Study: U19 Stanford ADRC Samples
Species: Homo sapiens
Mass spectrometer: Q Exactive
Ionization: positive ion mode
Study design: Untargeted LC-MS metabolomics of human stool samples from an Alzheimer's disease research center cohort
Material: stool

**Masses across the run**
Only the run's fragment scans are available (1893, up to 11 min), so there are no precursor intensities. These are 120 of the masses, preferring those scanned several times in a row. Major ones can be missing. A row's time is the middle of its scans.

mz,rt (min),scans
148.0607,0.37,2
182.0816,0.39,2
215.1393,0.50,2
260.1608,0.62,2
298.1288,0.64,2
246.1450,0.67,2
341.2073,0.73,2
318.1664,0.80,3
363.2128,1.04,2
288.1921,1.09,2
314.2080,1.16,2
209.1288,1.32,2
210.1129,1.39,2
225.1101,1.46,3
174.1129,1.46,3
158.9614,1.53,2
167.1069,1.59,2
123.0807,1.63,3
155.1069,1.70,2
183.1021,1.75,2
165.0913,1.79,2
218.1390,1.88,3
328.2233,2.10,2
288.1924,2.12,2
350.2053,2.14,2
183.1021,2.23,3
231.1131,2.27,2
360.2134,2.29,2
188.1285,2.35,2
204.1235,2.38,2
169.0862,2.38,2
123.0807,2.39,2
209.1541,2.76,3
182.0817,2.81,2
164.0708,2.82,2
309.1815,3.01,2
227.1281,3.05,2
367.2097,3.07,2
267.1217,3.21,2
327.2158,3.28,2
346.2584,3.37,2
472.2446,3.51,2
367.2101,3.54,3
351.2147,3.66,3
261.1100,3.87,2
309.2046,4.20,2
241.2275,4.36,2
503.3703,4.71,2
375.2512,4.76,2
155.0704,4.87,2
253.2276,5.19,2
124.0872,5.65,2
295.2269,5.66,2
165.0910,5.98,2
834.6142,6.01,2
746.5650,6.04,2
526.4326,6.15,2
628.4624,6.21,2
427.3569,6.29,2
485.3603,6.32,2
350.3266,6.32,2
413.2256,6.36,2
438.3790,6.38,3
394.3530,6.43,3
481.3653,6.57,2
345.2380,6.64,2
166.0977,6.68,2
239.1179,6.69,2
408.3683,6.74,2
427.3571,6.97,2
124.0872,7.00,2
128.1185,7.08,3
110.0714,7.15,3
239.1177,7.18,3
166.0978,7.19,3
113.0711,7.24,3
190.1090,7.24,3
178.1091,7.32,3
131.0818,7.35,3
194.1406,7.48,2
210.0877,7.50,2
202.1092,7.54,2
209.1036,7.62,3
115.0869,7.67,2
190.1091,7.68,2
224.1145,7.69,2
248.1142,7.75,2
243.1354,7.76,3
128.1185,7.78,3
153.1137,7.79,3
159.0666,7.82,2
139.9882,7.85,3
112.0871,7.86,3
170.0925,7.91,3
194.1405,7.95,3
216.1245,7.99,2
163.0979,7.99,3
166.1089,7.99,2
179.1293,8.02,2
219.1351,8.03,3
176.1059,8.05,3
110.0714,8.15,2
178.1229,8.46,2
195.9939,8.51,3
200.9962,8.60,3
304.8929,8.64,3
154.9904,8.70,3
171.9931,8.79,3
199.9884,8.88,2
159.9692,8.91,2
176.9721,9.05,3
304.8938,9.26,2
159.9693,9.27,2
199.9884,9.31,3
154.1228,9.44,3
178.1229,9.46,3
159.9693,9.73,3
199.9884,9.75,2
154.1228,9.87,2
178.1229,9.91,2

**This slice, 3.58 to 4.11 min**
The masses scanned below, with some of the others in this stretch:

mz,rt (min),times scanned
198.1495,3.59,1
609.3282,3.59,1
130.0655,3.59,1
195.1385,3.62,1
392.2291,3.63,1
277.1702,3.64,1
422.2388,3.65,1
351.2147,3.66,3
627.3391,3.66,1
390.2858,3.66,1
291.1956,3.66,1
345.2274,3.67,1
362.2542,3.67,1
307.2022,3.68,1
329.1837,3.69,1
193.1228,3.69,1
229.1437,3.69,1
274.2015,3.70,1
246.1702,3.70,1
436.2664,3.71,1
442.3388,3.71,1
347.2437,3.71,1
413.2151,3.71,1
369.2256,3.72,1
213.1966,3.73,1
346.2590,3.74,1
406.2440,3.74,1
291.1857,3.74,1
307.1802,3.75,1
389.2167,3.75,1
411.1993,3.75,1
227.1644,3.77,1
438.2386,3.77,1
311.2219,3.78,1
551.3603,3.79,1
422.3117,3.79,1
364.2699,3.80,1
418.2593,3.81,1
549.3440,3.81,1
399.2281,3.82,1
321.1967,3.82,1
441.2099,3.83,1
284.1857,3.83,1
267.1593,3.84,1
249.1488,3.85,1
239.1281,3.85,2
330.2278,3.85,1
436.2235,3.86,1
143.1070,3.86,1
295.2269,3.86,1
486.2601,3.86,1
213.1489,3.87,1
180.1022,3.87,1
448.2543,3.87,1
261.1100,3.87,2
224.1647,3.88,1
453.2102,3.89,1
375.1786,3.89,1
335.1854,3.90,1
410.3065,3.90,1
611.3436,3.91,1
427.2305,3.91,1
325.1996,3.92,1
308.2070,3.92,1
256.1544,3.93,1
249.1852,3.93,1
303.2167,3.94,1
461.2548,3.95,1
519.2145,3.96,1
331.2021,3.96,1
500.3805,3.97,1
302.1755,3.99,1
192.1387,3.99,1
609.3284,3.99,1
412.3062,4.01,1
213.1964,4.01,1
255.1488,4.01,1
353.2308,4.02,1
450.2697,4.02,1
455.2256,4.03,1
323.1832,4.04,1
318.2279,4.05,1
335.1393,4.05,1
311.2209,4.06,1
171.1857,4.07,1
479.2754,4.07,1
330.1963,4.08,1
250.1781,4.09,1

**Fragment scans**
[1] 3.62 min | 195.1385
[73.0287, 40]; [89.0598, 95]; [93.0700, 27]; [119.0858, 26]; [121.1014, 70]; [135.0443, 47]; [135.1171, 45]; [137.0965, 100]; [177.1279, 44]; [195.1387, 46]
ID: The ion is C12H19O2+. (p = 1.00).
Assigned peaks:
m/z 195.1387 C12H19O2+ (precursor)
m/z 177.1279 C12H17O+ loss of H2O
m/z 137.0965 C9H13O+ loss of C3H6O
m/z 135.1171 C10H15+ loss of C2H4O2
m/z 121.1014 C9H13+ loss of C3H6O2
m/z 119.0858 C9H11+ loss of C3H8O2
m/z 93.0700 C7H9+ loss of C5H10O2
m/z 73.0287 C3H5O2+ loss of C9H14

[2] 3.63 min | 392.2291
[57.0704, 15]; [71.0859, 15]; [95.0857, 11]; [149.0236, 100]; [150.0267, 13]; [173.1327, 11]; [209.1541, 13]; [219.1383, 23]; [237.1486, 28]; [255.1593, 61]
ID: Likely formula C18H30O8 ([M+NH4]+, ion C18H34NO8+). (p = 0.96).
Assigned peaks:
m/z 255.1593 C14H23O4+ loss of C4H11NO4
m/z 209.1541 C13H21O2+ loss of C5H13NO6
m/z 173.1327 C13H17+
m/z 149.0236 C8H5O3+
m/z 95.0857 C7H11+
m/z 71.0859 C5H11+
m/z 57.0704 C4H9+

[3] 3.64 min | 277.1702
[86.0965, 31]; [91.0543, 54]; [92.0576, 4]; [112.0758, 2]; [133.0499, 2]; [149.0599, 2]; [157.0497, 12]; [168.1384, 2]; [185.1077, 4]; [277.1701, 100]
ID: Candidate ion formulas, none certain: C19H21N2+, score 0.76. Top candidate: [M+H]+ of C19H20N2. Under C19H21N2+: fragment formulas: 185.1077 C12H13N2+, 91.0543 C7H7+, 86.0965 C5H12N+. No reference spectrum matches.

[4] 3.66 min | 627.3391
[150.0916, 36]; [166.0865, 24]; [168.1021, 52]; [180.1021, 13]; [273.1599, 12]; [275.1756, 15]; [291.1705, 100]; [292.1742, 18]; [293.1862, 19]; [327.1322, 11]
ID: Likely formula C33H46N4O8 ([M+H]+, ion C33H47N4O8+). (p = 0.92).
Assigned peaks:
m/z 327.1322 C15H21NO7+•
m/z 293.1862 C16H25N2O3+
m/z 291.1705 C16H23N2O3+
m/z 275.1756 C16H23N2O2+
m/z 273.1599 C16H21N2O2+
m/z 180.1021 C10H14NO2+
m/z 168.1021 C9H14NO2+
m/z 166.0865 C9H12NO2+
m/z 150.0916 C9H12NO+

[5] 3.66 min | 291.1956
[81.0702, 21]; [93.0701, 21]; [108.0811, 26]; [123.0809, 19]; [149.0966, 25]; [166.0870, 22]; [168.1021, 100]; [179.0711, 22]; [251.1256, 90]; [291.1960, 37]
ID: Best ion formula, uncertain: C18H27O3+. (p = 0.89).
Possible structures for C18H26O3 [M+H]+ (probability):
oxabolone, CC12CCC3C4CCC(=O)C(O)=C4CCC3C1CCC2O 17%
Inocoterone acetate, CCC1=C2CCC3(C)C(OC(C)=O)CCC3C2CCC1=O 10%
other 73%
Assigned peaks:
m/z 291.1960 C18H27O3+ (precursor)
m/z 179.0711 C10H11O3+ loss of C8H16
m/z 149.0966 C10H13O+ loss of C8H14O2
m/z 123.0809 C8H11O+ loss of C10H16O2
m/z 93.0701 C7H9+ loss of C11H18O3
m/z 81.0702 C6H9+

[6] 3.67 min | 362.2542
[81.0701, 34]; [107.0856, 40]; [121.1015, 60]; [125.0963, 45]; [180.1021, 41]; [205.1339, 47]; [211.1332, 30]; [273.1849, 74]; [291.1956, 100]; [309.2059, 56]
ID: The ion is C18H36NO6+. (p = 1.00).
Assigned peaks:
m/z 309.2059 C18H29O4+ loss of 2 H2O + NH3
m/z 291.1956 C18H27O3+
m/z 273.1849 C18H25O2+
m/z 180.1021 C10H14NO2+
m/z 125.0963 C8H13O+
m/z 121.1015 C9H13+
m/z 107.0856 C8H11+
m/z 81.0701 C6H9+

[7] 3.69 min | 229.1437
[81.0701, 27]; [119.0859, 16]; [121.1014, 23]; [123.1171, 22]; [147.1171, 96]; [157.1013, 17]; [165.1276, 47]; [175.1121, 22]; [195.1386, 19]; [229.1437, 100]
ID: [M+H]+ of C12H20O4. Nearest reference: FA 12:2;O2; the fit is partial. Only the carbons, unsaturation and extra oxygens of the chain are known.
Assigned peaks:
m/z 229.1437 C12H21O4+ (precursor)
m/z 175.1121 C12H15O+ loss of 3 H2O
m/z 165.1276 C11H17O+ loss of CH2O2 + H2O
m/z 157.1013 C12H13+
m/z 147.1171 C11H15+
m/z 123.1171 C9H15+ loss of C3H6O4
m/z 121.1014 C9H13+ loss of C3H8O4
m/z 119.0859 C9H11+
m/z 81.0701 C6H9+ loss of C6H12O4

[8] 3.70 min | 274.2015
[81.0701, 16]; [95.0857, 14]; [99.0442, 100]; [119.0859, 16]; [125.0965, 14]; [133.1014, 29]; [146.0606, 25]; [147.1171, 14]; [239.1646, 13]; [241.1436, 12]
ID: Likely formula C14H24O4 ([M+NH4]+, ion C14H28NO4+). (p = 0.94).
Assigned peaks:
m/z 239.1646 C14H23O3+ loss of H2O + NH3
m/z 147.1171 C11H15+
m/z 133.1014 C10H13+
m/z 125.0965 C8H13O+ loss of C6H15NO3
m/z 119.0859 C9H11+
m/z 99.0442 C5H7O2+ loss of C9H21NO2
m/z 95.0857 C7H11+ loss of C7H17NO4
m/z 81.0701 C6H9+ loss of C8H19NO4

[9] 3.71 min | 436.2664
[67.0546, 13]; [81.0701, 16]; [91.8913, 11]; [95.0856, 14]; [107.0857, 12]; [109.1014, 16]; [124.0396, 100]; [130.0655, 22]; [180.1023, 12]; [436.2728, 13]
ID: Fragments with one fitting formula: 130.0655 C9H8N+, 124.0396 C6H6NO2+, 109.1014 C8H13+, 107.0857 C8H11+, 95.0856 C7H11+, 81.0701 C6H9+, 67.0546 C5H7+. Often a marker: 130.0655 (indole methylene); isomers are possible. No formula scored well. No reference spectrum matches.

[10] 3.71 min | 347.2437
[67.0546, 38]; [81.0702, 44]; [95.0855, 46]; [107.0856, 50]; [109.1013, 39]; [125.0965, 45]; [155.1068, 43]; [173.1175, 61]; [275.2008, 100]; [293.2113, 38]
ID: Likely formula C18H34O6 ([M+H]+, ion C18H35O6+). (p = 0.98).
Assigned peaks:
m/z 293.2113 C18H29O3+ loss of 3 H2O
m/z 275.2008 C18H27O2+
m/z 173.1175 C9H17O3+ loss of C9H18O3
m/z 155.1068 C9H15O2+ loss of C9H20O4
m/z 125.0965 C8H13O+
m/z 109.1013 C8H13+
m/z 107.0856 C8H11+
m/z 95.0855 C7H11+
m/z 81.0702 C6H9+
m/z 67.0546 C5H7+

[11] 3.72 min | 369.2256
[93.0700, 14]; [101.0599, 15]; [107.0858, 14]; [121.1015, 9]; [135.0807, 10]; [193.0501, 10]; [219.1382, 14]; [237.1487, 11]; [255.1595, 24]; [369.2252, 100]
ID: Comes out with scan 10, and the two masses fit one molecule, C18H34O6, as [M+H]+ there and [M+Na]+ here. A weak lead: FA 18:1;O4, C18H34O6, [M+Na]+. Another ion of the same compound would help confirm this. (p = 0.78).
Assigned peaks:
m/z 369.2252 C18H34NaO6+ (precursor)
m/z 255.1595 C14H23O4+
m/z 135.0807 C9H11O+
m/z 121.1015 C9H13+
m/z 107.0858 C8H11+
m/z 101.0599 C5H9O2+
m/z 93.0700 C7H9+

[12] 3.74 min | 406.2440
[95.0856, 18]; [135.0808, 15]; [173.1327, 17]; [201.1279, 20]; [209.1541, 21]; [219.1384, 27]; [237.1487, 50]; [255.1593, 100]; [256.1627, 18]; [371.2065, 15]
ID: Likely formula C19H32O8 ([M+NH4]+, ion C19H36NO8+). (p = 0.97).
Assigned peaks:
m/z 371.2065 C19H31O7+ loss of H2O + NH3
m/z 255.1593 C14H23O4+ loss of C5H13NO4
m/z 219.1384 C14H19O2+
m/z 209.1541 C13H21O2+ loss of C6H15NO6
m/z 201.1279 C14H17O+
m/z 173.1327 C13H17+
m/z 135.0808 C9H11O+
m/z 95.0856 C7H11+

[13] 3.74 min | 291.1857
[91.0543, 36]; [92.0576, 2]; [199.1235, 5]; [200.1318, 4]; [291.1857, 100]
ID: [M]+ of C20H23N2; best candidate, uncertain: 1,3-dibenzyl-2,4,5-trimethyl-1H-imidazol-3-ium, Cc1c(C)[n+](Cc2ccccc2)c(C)n1Cc1ccccc1. (p = 0.62).
Possible structures for C20H23N2 [M]+ (probability):
1,3-dibenzyl-2,4,5-trimethyl-1H-imidazol-3-ium, Cc1c(C)[n+](Cc2ccccc2)c(C)n1Cc1ccccc1 62%
other 38%
Assigned peaks:
m/z 291.1857 C20H23N2+ (precursor)
m/z 200.1318 C13H16N2+•
m/z 199.1235 C13H15N2+ loss of C7H8
m/z 91.0543 C7H7+

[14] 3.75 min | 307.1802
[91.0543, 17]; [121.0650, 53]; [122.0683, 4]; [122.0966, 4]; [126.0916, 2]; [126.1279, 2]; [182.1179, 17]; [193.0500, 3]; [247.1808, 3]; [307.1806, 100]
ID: [M]+ of C20H23N2O; a weak lead is Lepidiline C, COc1cccc(C[n+]2cn(Cc3ccccc3)c(C)c2C)c1 or something close to it. (p = 0.59).
Possible structures for C20H23N2O [M]+ (probability):
Lepidiline C, COc1cccc(C[n+]2cn(Cc3ccccc3)c(C)c2C)c1 36%
other 64%
Assigned peaks:
m/z 307.1806 C20H23N2O+ (precursor)
m/z 126.1279 C8H16N+ loss of C12H7NO
m/z 122.0966 C8H12N+ loss of C12H11NO
m/z 121.0650 C8H9O+ loss of C12H14N2
m/z 91.0543 C7H7+

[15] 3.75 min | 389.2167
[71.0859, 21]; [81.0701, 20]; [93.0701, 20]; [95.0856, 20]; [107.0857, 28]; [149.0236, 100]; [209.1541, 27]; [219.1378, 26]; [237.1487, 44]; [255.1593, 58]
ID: Comes out with scan 12, and together they fit one molecule, C19H32O8, as [M+NH4]+ there and [M+H]+ here. The ion is then C19H33O8+.
Assigned peaks:
m/z 255.1593 C14H23O4+ loss of C5H10O4
m/z 237.1487 C14H21O3+ loss of C5H12O5
m/z 209.1541 C13H21O2+ loss of C6H12O6
m/z 149.0236 C8H5O3+
m/z 107.0857 C8H11+
m/z 95.0856 C7H11+
m/z 93.0701 C7H9+
m/z 81.0701 C6H9+
m/z 71.0859 C5H11+

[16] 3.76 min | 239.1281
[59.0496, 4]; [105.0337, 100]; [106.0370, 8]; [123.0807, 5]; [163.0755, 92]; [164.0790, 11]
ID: Likely formula C13H18O4 ([M+H]+, ion C13H19O4+). (p = 0.97).
Possible structures for C13H18O4 [M+H]+ (probability):
2-[2-(2-methoxyethoxy)ethoxy]-1-phenylethanone, COCCOCCOCC(=O)c1ccccc1 14%
1-(2-hydroxypropoxy)propan-2-yl benzoate, CC(O)COCC(C)OC(=O)c1ccccc1 9%
other 77%
Assigned peaks:
m/z 163.0755 C10H11O2+ loss of C3H8O2
m/z 123.0807 C8H11O+ loss of C5H8O3
m/z 105.0337 C7H5O+ loss of C6H14O3

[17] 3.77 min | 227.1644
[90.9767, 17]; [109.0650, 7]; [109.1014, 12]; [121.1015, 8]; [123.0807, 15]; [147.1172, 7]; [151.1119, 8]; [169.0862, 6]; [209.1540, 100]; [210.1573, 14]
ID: The ion is C13H23O3+. (p = 1.00).
Assigned peaks:
m/z 209.1540 C13H21O2+ loss of H2O
m/z 169.0862 C9H13O3+ loss of C4H10
m/z 151.1119 C10H15O+ loss of C3H8O2
m/z 147.1172 C11H15+
m/z 123.0807 C8H11O+ loss of C5H12O2
m/z 121.1015 C9H13+ loss of C4H10O3
m/z 109.1014 C8H13+ loss of C5H10O3
m/z 109.0650 C7H9O+ loss of C6H14O2

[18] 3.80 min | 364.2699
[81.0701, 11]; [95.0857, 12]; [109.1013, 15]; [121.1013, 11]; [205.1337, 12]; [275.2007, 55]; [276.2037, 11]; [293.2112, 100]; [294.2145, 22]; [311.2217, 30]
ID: Elutes with scan 11, and together they fit one molecule, C18H34O6, as [M+Na]+ there and [M+NH4]+ here. So this ion is probably C18H38NO6+.
Possible structures for C18H34O6 [M+NH4]+ (probability):
Phloionic acid, O=C(O)CCCCCCCC(O)C(O)CCCCCCCC(=O)O 46%
other 54%
Assigned peaks:
m/z 311.2217 C18H31O4+ loss of 2 H2O + NH3
m/z 293.2112 C18H29O3+
m/z 275.2007 C18H27O2+
m/z 121.1013 C9H13+
m/z 109.1013 C8H13+
m/z 95.0857 C7H11+
m/z 81.0701 C6H9+

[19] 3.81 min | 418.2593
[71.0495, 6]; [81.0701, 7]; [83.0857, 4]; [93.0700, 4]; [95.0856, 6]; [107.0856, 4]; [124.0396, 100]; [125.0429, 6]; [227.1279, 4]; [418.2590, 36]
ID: The ion is best explained as C24H36NO5+.
Assigned peaks:
m/z 418.2590 C24H36NO5+ (precursor)
m/z 227.1279 C12H19O4+ loss of C12H17NO
m/z 124.0396 C6H6NO2+
m/z 107.0856 C8H11+
m/z 95.0856 C7H11+
m/z 93.0700 C7H9+
m/z 83.0857 C6H11+
m/z 81.0701 C6H9+
m/z 71.0495 C4H7O+

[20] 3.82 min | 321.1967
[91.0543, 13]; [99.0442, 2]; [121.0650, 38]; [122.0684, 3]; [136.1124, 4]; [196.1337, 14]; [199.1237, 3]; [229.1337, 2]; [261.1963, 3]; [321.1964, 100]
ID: The ion is C21H25N2O+. (p = 0.99).
Assigned peaks:
m/z 321.1964 C21H25N2O+ (precursor)
m/z 229.1337 C14H17N2O+ loss of C7H8
m/z 199.1237 C13H15N2+ loss of C8H10O
m/z 136.1124 C9H14N+ loss of C12H11NO
m/z 121.0650 C8H9O+
m/z 91.0543 C7H7+

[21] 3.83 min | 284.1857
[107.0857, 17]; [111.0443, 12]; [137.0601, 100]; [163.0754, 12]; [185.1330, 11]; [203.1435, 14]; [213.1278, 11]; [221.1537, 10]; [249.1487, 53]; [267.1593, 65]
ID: Likely formula C15H22O4 ([M+NH4]+, ion C15H26NO4+). (p = 0.99).
Assigned peaks:
m/z 267.1593 C15H23O4+ loss of NH3
m/z 249.1487 C15H21O3+ loss of H2O + NH3
m/z 221.1537 C14H21O2+ loss of CH5NO2
m/z 213.1278 C15H17O+
m/z 203.1435 C14H19O+
m/z 185.1330 C14H17+
m/z 137.0601 C8H9O2+ loss of C7H17NO2
m/z 111.0443 C6H7O2+ loss of C9H19NO2
m/z 107.0857 C8H11+ loss of C7H15NO4

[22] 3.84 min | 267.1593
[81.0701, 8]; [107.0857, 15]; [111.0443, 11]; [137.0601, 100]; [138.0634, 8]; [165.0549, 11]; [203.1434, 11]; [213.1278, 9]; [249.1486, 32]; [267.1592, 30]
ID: Comes out with scan 21, and the two masses fit one molecule, C15H22O4, as [M+NH4]+ there and [M+H]+ here. The ion is then C15H23O4+.
Assigned peaks:
m/z 267.1592 C15H23O4+ (precursor)
m/z 249.1486 C15H21O3+ loss of H2O
m/z 213.1278 C15H17O+ loss of 3 H2O
m/z 203.1434 C14H19O+ loss of CH2O2 + H2O
m/z 165.0549 C9H9O3+ loss of C6H14O
m/z 137.0601 C8H9O2+ loss of C7H14O2
m/z 111.0443 C6H7O2+ loss of C9H16O2
m/z 107.0857 C8H11+ loss of C7H12O4
m/z 81.0701 C6H9+ loss of C9H14O4

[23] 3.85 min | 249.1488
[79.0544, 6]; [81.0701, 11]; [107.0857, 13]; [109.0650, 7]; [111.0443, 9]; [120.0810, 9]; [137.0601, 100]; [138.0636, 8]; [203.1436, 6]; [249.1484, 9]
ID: Elutes with scan 21, and together they fit one molecule, C15H22O4, as [M+NH4]+ there and [M+H-H2O]+ here. So this ion is probably C15H21O3+.
Assigned peaks:
m/z 249.1484 C15H21O3+ (precursor)
m/z 203.1436 C14H19O+ loss of CH2O2
m/z 137.0601 C8H9O2+ loss of C7H12O
m/z 111.0443 C6H7O2+ loss of C9H14O
m/z 109.0650 C7H9O+ loss of C8H12O2
m/z 107.0857 C8H11+ loss of C7H10O3
m/z 81.0701 C6H9+ loss of C9H12O3
m/z 79.0544 C6H7+ loss of C9H14O3

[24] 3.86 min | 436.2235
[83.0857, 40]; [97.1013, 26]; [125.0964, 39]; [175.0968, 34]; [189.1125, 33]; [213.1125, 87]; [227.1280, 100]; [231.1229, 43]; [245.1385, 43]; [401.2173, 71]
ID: Fragments with one fitting formula: 125.0964 C8H13O+, 97.1013 C7H13+, 83.0857 C6H11+. Candidate ion formulas, none certain: C18H40KNO6P+, score 0.14. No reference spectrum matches.

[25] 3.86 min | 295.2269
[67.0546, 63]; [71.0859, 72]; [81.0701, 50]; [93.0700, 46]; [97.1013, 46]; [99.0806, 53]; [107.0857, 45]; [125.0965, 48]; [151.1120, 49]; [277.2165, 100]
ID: The ion is C18H31O3+. (p = 1.00).
Assigned peaks:
m/z 277.2165 C18H29O2+ loss of H2O
m/z 151.1120 C10H15O+ loss of C8H16O2
m/z 125.0965 C8H13O+ loss of C10H18O2
m/z 107.0857 C8H11+ loss of C10H20O3
m/z 99.0806 C6H11O+ loss of C12H20O2
m/z 97.1013 C7H13+ loss of C11H18O3
m/z 93.0700 C7H9+
m/z 81.0701 C6H9+
m/z 71.0859 C5H11+
m/z 67.0546 C5H7+

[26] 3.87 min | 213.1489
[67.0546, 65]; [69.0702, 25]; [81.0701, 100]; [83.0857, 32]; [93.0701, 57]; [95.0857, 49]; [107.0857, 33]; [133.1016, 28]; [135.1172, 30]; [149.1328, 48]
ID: The ion is C12H21O3+. (p = 1.00).
Assigned peaks:
m/z 149.1328 C11H17+ loss of CH2O2 + H2O
m/z 135.1172 C10H15+ loss of C2H6O3
m/z 133.1016 C10H13+
m/z 107.0857 C8H11+ loss of C4H10O3
m/z 95.0857 C7H11+ loss of C5H10O3
m/z 93.0701 C7H9+ loss of C5H12O3
m/z 83.0857 C6H11+ loss of C6H10O3
m/z 81.0701 C6H9+ loss of C6H12O3
m/z 69.0702 C5H9+ loss of C7H12O3
m/z 67.0546 C5H7+ loss of C7H14O3

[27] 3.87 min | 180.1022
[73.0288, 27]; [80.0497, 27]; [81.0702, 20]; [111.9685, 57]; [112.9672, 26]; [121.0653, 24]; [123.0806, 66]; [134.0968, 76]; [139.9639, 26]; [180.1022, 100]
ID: The ion is C10H14NO2+. Possibly formed in the source. (p = 0.99).
Assigned peaks:
m/z 180.1022 C10H14NO2+ (precursor)
m/z 134.0968 C9H12N+ loss of CH2O2
m/z 123.0806 C8H11O+ loss of C2H3NO
m/z 121.0653 C8H9O+ loss of C2H5NO
m/z 81.0702 C6H9+ loss of C4H5NO2
m/z 80.0497 C5H6N+ loss of C5H8O2
m/z 73.0288 C3H5O2+ loss of C7H9N

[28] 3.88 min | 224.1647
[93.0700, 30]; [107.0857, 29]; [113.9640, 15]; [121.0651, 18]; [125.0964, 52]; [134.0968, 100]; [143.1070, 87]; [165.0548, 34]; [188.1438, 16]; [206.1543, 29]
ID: Likely formula C13H21NO2 ([M+H]+, ion C13H22NO2+). (p = 0.96).
Assigned peaks:
m/z 206.1543 C13H20NO+ loss of H2O
m/z 188.1438 C13H18N+ loss of 2 H2O
m/z 143.1070 C8H15O2+ loss of C5H7N
m/z 134.0968 C9H12N+ loss of C4H10O2
m/z 125.0964 C8H13O+ loss of C5H9NO
m/z 121.0651 C8H9O+ loss of C5H13NO
m/z 107.0857 C8H11+ loss of C5H11NO2
m/z 93.0700 C7H9+ loss of C6H13NO2

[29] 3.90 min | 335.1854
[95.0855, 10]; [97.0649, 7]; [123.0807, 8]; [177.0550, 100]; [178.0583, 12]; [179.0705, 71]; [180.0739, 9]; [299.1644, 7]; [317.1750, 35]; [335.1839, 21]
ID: The ion is C19H27O5+. (p = 1.00).
Assigned peaks:
m/z 335.1839 C19H27O5+ (precursor)
m/z 317.1750 C19H25O4+ loss of H2O
m/z 299.1644 C19H23O3+ loss of 2 H2O
m/z 179.0705 C10H11O3+ loss of C9H16O2
m/z 177.0550 C10H9O3+ loss of C9H18O2
m/z 123.0807 C8H11O+
m/z 97.0649 C6H9O+
m/z 95.0855 C7H11+

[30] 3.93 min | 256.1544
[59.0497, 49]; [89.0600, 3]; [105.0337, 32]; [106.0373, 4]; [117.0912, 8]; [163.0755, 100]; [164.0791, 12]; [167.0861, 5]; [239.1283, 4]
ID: Elutes with scan 16, and the two masses fit one molecule, C13H18O4, as [M+H]+ there and [M+NH4]+ here. That would make the ion C13H22NO4+.
Possible structures for C13H18O4 [M+NH4]+ (probability):
1-(2-hydroxypropoxy)propan-2-yl benzoate, CC(O)COCC(C)OC(=O)c1ccccc1 13%
1-(1-hydroxypropan-2-yloxy)propan-2-yl benzoate, CC(CO)OCC(C)OC(=O)c1ccccc1 10%
2-(2-hydroxypropoxy)propyl benzoate, CC(O)COC(C)COC(=O)c1ccccc1 4%
2-(1-hydroxypropan-2-yloxy)propyl benzoate, CC(CO)OC(C)COC(=O)c1ccccc1 3%
other 70%
Assigned peaks:
m/z 239.1283 C13H19O4+ loss of NH3
m/z 167.0861 C13H11+
m/z 163.0755 C10H11O2+
m/z 117.0912 C6H13O2+ loss of C7H9NO2
m/z 105.0337 C7H5O+
m/z 59.0497 C3H7O+ loss of C10H15NO3

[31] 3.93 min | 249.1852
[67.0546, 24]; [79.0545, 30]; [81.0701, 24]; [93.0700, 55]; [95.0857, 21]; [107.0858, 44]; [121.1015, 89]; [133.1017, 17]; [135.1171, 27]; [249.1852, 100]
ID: The ion is C16H25O2+. (p = 1.00).
Assigned peaks:
m/z 249.1852 C16H25O2+ (precursor)
m/z 135.1171 C10H15+ loss of C6H10O2
m/z 133.1017 C10H13+ loss of C6H12O2
m/z 121.1015 C9H13+ loss of C7H12O2
m/z 107.0858 C8H11+ loss of C8H14O2
m/z 95.0857 C7H11+ loss of C9H14O2
m/z 93.0700 C7H9+ loss of C9H16O2
m/z 81.0701 C6H9+ loss of C10H16O2
m/z 79.0545 C6H7+ loss of C10H18O2
m/z 67.0546 C5H7+ loss of C11H18O2

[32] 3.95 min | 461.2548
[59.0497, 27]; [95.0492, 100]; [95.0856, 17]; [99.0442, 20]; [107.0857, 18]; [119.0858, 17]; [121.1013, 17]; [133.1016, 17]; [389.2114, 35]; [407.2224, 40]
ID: Likely formula C26H36O7 ([M+H]+, ion C26H37O7+). (p = 0.94).
Assigned peaks:
m/z 407.2224 C26H31O4+ loss of 3 H2O
m/z 389.2114 C26H29O3+
m/z 133.1016 C10H13+
m/z 121.1013 C9H13+
m/z 119.0858 C9H11+
m/z 107.0857 C8H11+
m/z 99.0442 C5H7O2+
m/z 95.0856 C7H11+
m/z 95.0492 C6H7O+
m/z 59.0497 C3H7O+

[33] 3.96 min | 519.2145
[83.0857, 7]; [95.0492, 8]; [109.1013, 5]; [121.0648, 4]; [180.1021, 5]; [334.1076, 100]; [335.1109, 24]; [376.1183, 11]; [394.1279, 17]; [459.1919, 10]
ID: Fragments with one fitting formula: 109.1013 C8H13+, 95.0492 C6H7O+, 83.0857 C6H11+. No formula scored well. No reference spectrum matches.

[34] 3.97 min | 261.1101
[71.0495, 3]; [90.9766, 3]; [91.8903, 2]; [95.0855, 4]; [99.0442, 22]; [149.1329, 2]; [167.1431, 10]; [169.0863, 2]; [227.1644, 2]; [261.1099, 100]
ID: This mass peaks at the same time as that of scan 16, and together they fit one molecule, C13H18O4, as [M+H]+ there and [M+Na]+ here. The ion is then C13H18NaO4+.
Assigned peaks:
m/z 261.1099 C13H18NaO4+ (precursor)
m/z 169.0863 C9H13O3+ loss of C4H5NaO
m/z 149.1329 C11H17+ loss of C2HNaO4
m/z 99.0442 C5H7O2+ loss of C8H11NaO2
m/z 95.0855 C7H11+ loss of C6H7NaO4
m/z 71.0495 C4H7O+ loss of C9H11NaO3

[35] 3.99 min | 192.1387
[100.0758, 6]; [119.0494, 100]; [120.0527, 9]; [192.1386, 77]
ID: C12H17NO, seen as [M+H]+. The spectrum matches DEET, CCN(CC)C(=O)c1cccc(C)c1 (MSI level 2).
Assigned peaks:
m/z 192.1386 C12H18NO+ (precursor)
m/z 119.0494 C8H7O+ (piece *C(=O)c1cccc(C)c1)
m/z 100.0758 C5H10NO+ (piece *C(=O)N(CC)CC)

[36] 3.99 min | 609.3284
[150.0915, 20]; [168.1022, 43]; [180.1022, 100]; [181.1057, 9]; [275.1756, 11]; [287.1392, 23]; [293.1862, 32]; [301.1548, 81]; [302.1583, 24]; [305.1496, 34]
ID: Likely formula C33H44N4O7 ([M+H]+, ion C33H45N4O7+). (p = 0.95).
Assigned peaks:
m/z 305.1496 C16H21N2O4+
m/z 301.1548 C17H21N2O3+
m/z 293.1862 C16H25N2O3+
m/z 287.1392 C16H19N2O3+
m/z 275.1756 C16H23N2O2+
m/z 180.1022 C10H14NO2+
m/z 168.1022 C9H14NO2+
m/z 150.0915 C9H12NO+

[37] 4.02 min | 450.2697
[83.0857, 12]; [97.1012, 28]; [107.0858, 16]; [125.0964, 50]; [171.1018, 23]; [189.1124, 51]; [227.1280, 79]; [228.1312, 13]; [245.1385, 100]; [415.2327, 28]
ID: Best ion formula, uncertain: C21H40NO9+.
Assigned peaks:
m/z 415.2327 C21H35O8+ loss of H2O + NH3
m/z 245.1385 C12H21O5+
m/z 227.1280 C12H19O4+
m/z 189.1124 C9H17O4+
m/z 171.1018 C9H15O3+
m/z 125.0964 C8H13O+
m/z 107.0858 C8H11+
m/z 97.1012 C7H13+
m/z 83.0857 C6H11+

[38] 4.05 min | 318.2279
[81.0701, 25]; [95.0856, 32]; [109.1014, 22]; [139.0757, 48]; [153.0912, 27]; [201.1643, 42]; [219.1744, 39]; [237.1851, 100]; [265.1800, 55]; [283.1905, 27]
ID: Likely formula C16H28O5 ([M+NH4]+, ion C16H32NO5+). (p = 0.99).
Assigned peaks:
m/z 283.1905 C16H27O4+ loss of H2O + NH3
m/z 265.1800 C16H25O3+ loss of 2 H2O + NH3
m/z 237.1851 C15H25O2+
m/z 219.1744 C15H23O+
m/z 201.1643 C15H21+
m/z 153.0912 C9H13O2+
m/z 139.0757 C8H11O2+
m/z 109.1014 C8H13+
m/z 95.0856 C7H11+
m/z 81.0701 C6H9+

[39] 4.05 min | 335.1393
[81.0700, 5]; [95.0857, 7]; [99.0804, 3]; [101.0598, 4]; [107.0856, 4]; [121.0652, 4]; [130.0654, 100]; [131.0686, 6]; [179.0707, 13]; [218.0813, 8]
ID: Best ion formula, uncertain: C20H19N2O3+. (p = 0.59).
Possible structures for C20H18N2O3 [M+H]+ (probability):
Malassezialactic acid, O=C(O)C(O)Cc1c(Cc2c[nH]c3ccccc23)[nH]c2ccccc12 19%
other 81%
Assigned peaks:
m/z 218.0813 C12H12NO3+ loss of C8H7N
m/z 179.0707 C10H11O3+ loss of C10H8N2
m/z 130.0654 C9H8N+
m/z 107.0856 C8H11+
m/z 95.0857 C7H11+
m/z 81.0700 C6H9+

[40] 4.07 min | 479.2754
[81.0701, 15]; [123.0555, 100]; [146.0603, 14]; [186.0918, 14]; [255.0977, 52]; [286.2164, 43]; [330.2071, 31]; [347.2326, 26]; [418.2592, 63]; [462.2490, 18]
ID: The ion is C25H39N2O7+. (p = 0.92).
Assigned peaks:
m/z 462.2490 C25H36NO7+ loss of NH3
m/z 418.2592 C24H36NO5+ loss of CH3NO2
m/z 347.2326 C20H31N2O3+ loss of C5H8O4
m/z 330.2071 C20H28NO3+ loss of C5H11NO4
m/z 286.2164 C19H28NO+ loss of C6H11NO6
m/z 255.0977 C11H15N2O5+
m/z 186.0918 C12H12NO+
m/z 146.0603 C9H8NO+
m/z 123.0555 C6H7N2O+
m/z 81.0701 C6H9+

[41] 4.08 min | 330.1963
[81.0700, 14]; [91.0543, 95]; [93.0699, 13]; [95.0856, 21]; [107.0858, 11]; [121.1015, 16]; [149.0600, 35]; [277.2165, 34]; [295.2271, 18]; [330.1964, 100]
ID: Fragments with one fitting formula: 121.1015 C9H13+, 107.0858 C8H11+, 95.0856 C7H11+, 93.0699 C7H9+, 91.0543 C7H7+, 81.0700 C6H9+. Often a marker: 91.0543 (benzyl or tropylium); isomers are possible. No formula scored well. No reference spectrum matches.

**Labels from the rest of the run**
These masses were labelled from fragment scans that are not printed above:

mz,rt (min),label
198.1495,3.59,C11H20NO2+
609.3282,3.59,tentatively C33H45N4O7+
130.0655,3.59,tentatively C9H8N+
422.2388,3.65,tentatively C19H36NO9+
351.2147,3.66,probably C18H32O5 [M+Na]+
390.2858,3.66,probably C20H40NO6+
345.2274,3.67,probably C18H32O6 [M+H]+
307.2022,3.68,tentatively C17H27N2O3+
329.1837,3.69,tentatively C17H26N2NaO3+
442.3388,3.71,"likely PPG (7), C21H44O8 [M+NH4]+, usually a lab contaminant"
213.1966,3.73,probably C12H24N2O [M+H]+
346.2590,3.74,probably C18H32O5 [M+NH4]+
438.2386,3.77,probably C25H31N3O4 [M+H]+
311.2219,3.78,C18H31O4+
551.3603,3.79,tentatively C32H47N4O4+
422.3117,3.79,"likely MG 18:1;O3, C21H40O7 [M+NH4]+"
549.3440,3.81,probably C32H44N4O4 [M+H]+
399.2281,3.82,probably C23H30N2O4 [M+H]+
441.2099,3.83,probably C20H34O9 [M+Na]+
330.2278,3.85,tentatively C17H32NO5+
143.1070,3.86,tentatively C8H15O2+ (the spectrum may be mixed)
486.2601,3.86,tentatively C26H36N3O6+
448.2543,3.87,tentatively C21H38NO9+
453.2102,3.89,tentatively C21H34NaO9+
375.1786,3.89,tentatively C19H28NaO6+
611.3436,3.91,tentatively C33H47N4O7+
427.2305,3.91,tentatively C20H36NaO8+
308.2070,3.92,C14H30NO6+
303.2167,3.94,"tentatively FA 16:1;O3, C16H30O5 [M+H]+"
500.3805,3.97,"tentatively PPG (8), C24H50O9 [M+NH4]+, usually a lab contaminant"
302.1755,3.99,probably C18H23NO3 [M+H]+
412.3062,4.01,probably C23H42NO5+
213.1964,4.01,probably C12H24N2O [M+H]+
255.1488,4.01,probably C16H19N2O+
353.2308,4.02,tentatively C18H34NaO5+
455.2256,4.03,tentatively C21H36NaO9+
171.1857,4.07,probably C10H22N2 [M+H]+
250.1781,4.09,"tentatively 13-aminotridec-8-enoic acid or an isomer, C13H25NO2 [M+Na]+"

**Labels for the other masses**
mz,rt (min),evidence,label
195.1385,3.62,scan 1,C12H19O2+
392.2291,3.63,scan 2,probably C18H30O8 [M+NH4]+
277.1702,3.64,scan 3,unassigned
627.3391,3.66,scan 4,probably C33H46N4O8 [M+H]+
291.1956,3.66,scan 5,tentatively C18H27O3+
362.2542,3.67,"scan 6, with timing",probably [M+NH4]+ of the molecule that gives 345.2274 (C18H32O6)
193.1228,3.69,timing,probably [M+H-2H2O]+ of the molecule that gives 229.1437 (tentatively FA 12:2;O2 or an isomer)
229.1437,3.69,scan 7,"tentatively FA 12:2;O2 or an isomer, C12H20O4 [M+H]+"
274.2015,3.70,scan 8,probably C14H24O4 [M+NH4]+
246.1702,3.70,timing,probably [M+NH4]+ of the molecule that gives 229.1437 (tentatively FA 12:2;O2 or an isomer)
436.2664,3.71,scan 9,unassigned
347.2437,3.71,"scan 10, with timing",probably [M+H]+ of the molecule that gives 369.2256 (tentatively FA 18:1;O4)
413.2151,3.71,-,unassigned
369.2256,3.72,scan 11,"tentatively FA 18:1;O4, C18H34O6 [M+Na]+"
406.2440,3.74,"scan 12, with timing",probably [M+NH4]+ of the molecule that gives 389.2167 (C19H32O8)
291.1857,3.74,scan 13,"tentatively 1,3-dibenzyl-2,4,5-trimethyl-1H-imidazol-3-ium, C20H23N2 [M]+, usually a lab contaminant"
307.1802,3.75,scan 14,"tentatively Lepidiline C or an isomer, C20H23N2O [M]+"
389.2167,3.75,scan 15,probably C19H32O8 [M+H]+
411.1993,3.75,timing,probably [M+Na]+ of the molecule that gives 389.2167 (C19H32O8)
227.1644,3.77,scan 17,C13H23O3+
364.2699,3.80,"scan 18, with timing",probably [M+NH4]+ of the molecule that gives 369.2256 (tentatively FA 18:1;O4)
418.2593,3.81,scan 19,C24H36NO5+
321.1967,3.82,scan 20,C21H25N2O+
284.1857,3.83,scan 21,probably C15H22O4 [M+NH4]+
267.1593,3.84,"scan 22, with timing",probably [M+H]+ of the molecule that gives 284.1857 (C15H22O4)
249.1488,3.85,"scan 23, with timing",probably [M+H-H2O]+ of the molecule that gives 284.1857 (C15H22O4)
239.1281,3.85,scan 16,probably C13H18O4 [M+H]+
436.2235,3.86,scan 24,unassigned
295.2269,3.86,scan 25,C18H31O3+
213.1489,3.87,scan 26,C12H21O3+
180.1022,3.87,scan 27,C10H14NO2+
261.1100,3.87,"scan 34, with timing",probably [M+Na]+ of the molecule that gives 239.1281 (C13H18O4)
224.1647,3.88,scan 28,probably C13H21NO2 [M+H]+
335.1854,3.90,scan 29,C19H27O5+
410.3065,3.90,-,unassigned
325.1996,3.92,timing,probably [M+Na]+ of the molecule that gives 303.2167 (tentatively FA 16:1;O3)
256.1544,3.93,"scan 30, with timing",probably [M+NH4]+ of the molecule that gives 239.1281 (C13H18O4)
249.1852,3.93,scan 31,C16H25O2+
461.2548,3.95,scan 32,probably C26H36O7 [M+H]+
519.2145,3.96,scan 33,unassigned
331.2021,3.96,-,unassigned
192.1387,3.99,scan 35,"putatively DEET, C12H17NO [M+H]+"
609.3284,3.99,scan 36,probably C33H44N4O7 [M+H]+
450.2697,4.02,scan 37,tentatively C21H40NO9+
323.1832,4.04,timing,probably [M+Na]+ of the molecule that gives 318.2279 (C16H28O5)
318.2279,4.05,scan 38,probably C16H28O5 [M+NH4]+
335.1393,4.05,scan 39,tentatively C20H19N2O3+
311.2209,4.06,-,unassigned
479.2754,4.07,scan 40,C25H39N2O7+
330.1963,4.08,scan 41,unassigned

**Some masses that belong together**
- At 3.67 min, 2 masses probably come from one molecule, C18H32O6: 345.2274 [M+H]+ and 362.2542 [M+NH4]+.
- At 3.69 min, 3 masses probably come from one molecule, tentatively FA 12:2;O2 or an isomer (C12H20O4): 229.1437 [M+H]+, 246.1702 [M+NH4]+ and 193.1228 [M+H-2H2O]+.
- At 3.72 min, 3 masses probably come from one molecule, tentatively FA 18:1;O4 (C18H34O6): 369.2256 [M+Na]+, 347.2437 [M+H]+ and 364.2699 [M+NH4]+.
- At 3.75 min, 3 masses probably come from one molecule, C19H32O8: 389.2167 [M+H]+, 411.1993 [M+Na]+ and 406.2440 [M+NH4]+.
- At 3.83 min, 3 masses probably come from one molecule, C15H22O4: 284.1857 [M+NH4]+, 267.1593 [M+H]+ and 249.1488 [M+H-H2O]+.
- At 3.85 min, 3 masses probably come from one molecule, C13H18O4: 239.1281 [M+H]+, 261.1100 [M+Na]+ and 256.1544 [M+NH4]+.
- At 3.94 min, 2 masses probably come from one molecule, tentatively FA 16:1;O3 (C16H30O5): 303.2167 [M+H]+ and 325.1996 [M+Na]+.
- At 4.05 min, 2 masses probably come from one molecule, C16H28O5: 318.2279 [M+NH4]+ and 323.1832 [M+Na]+.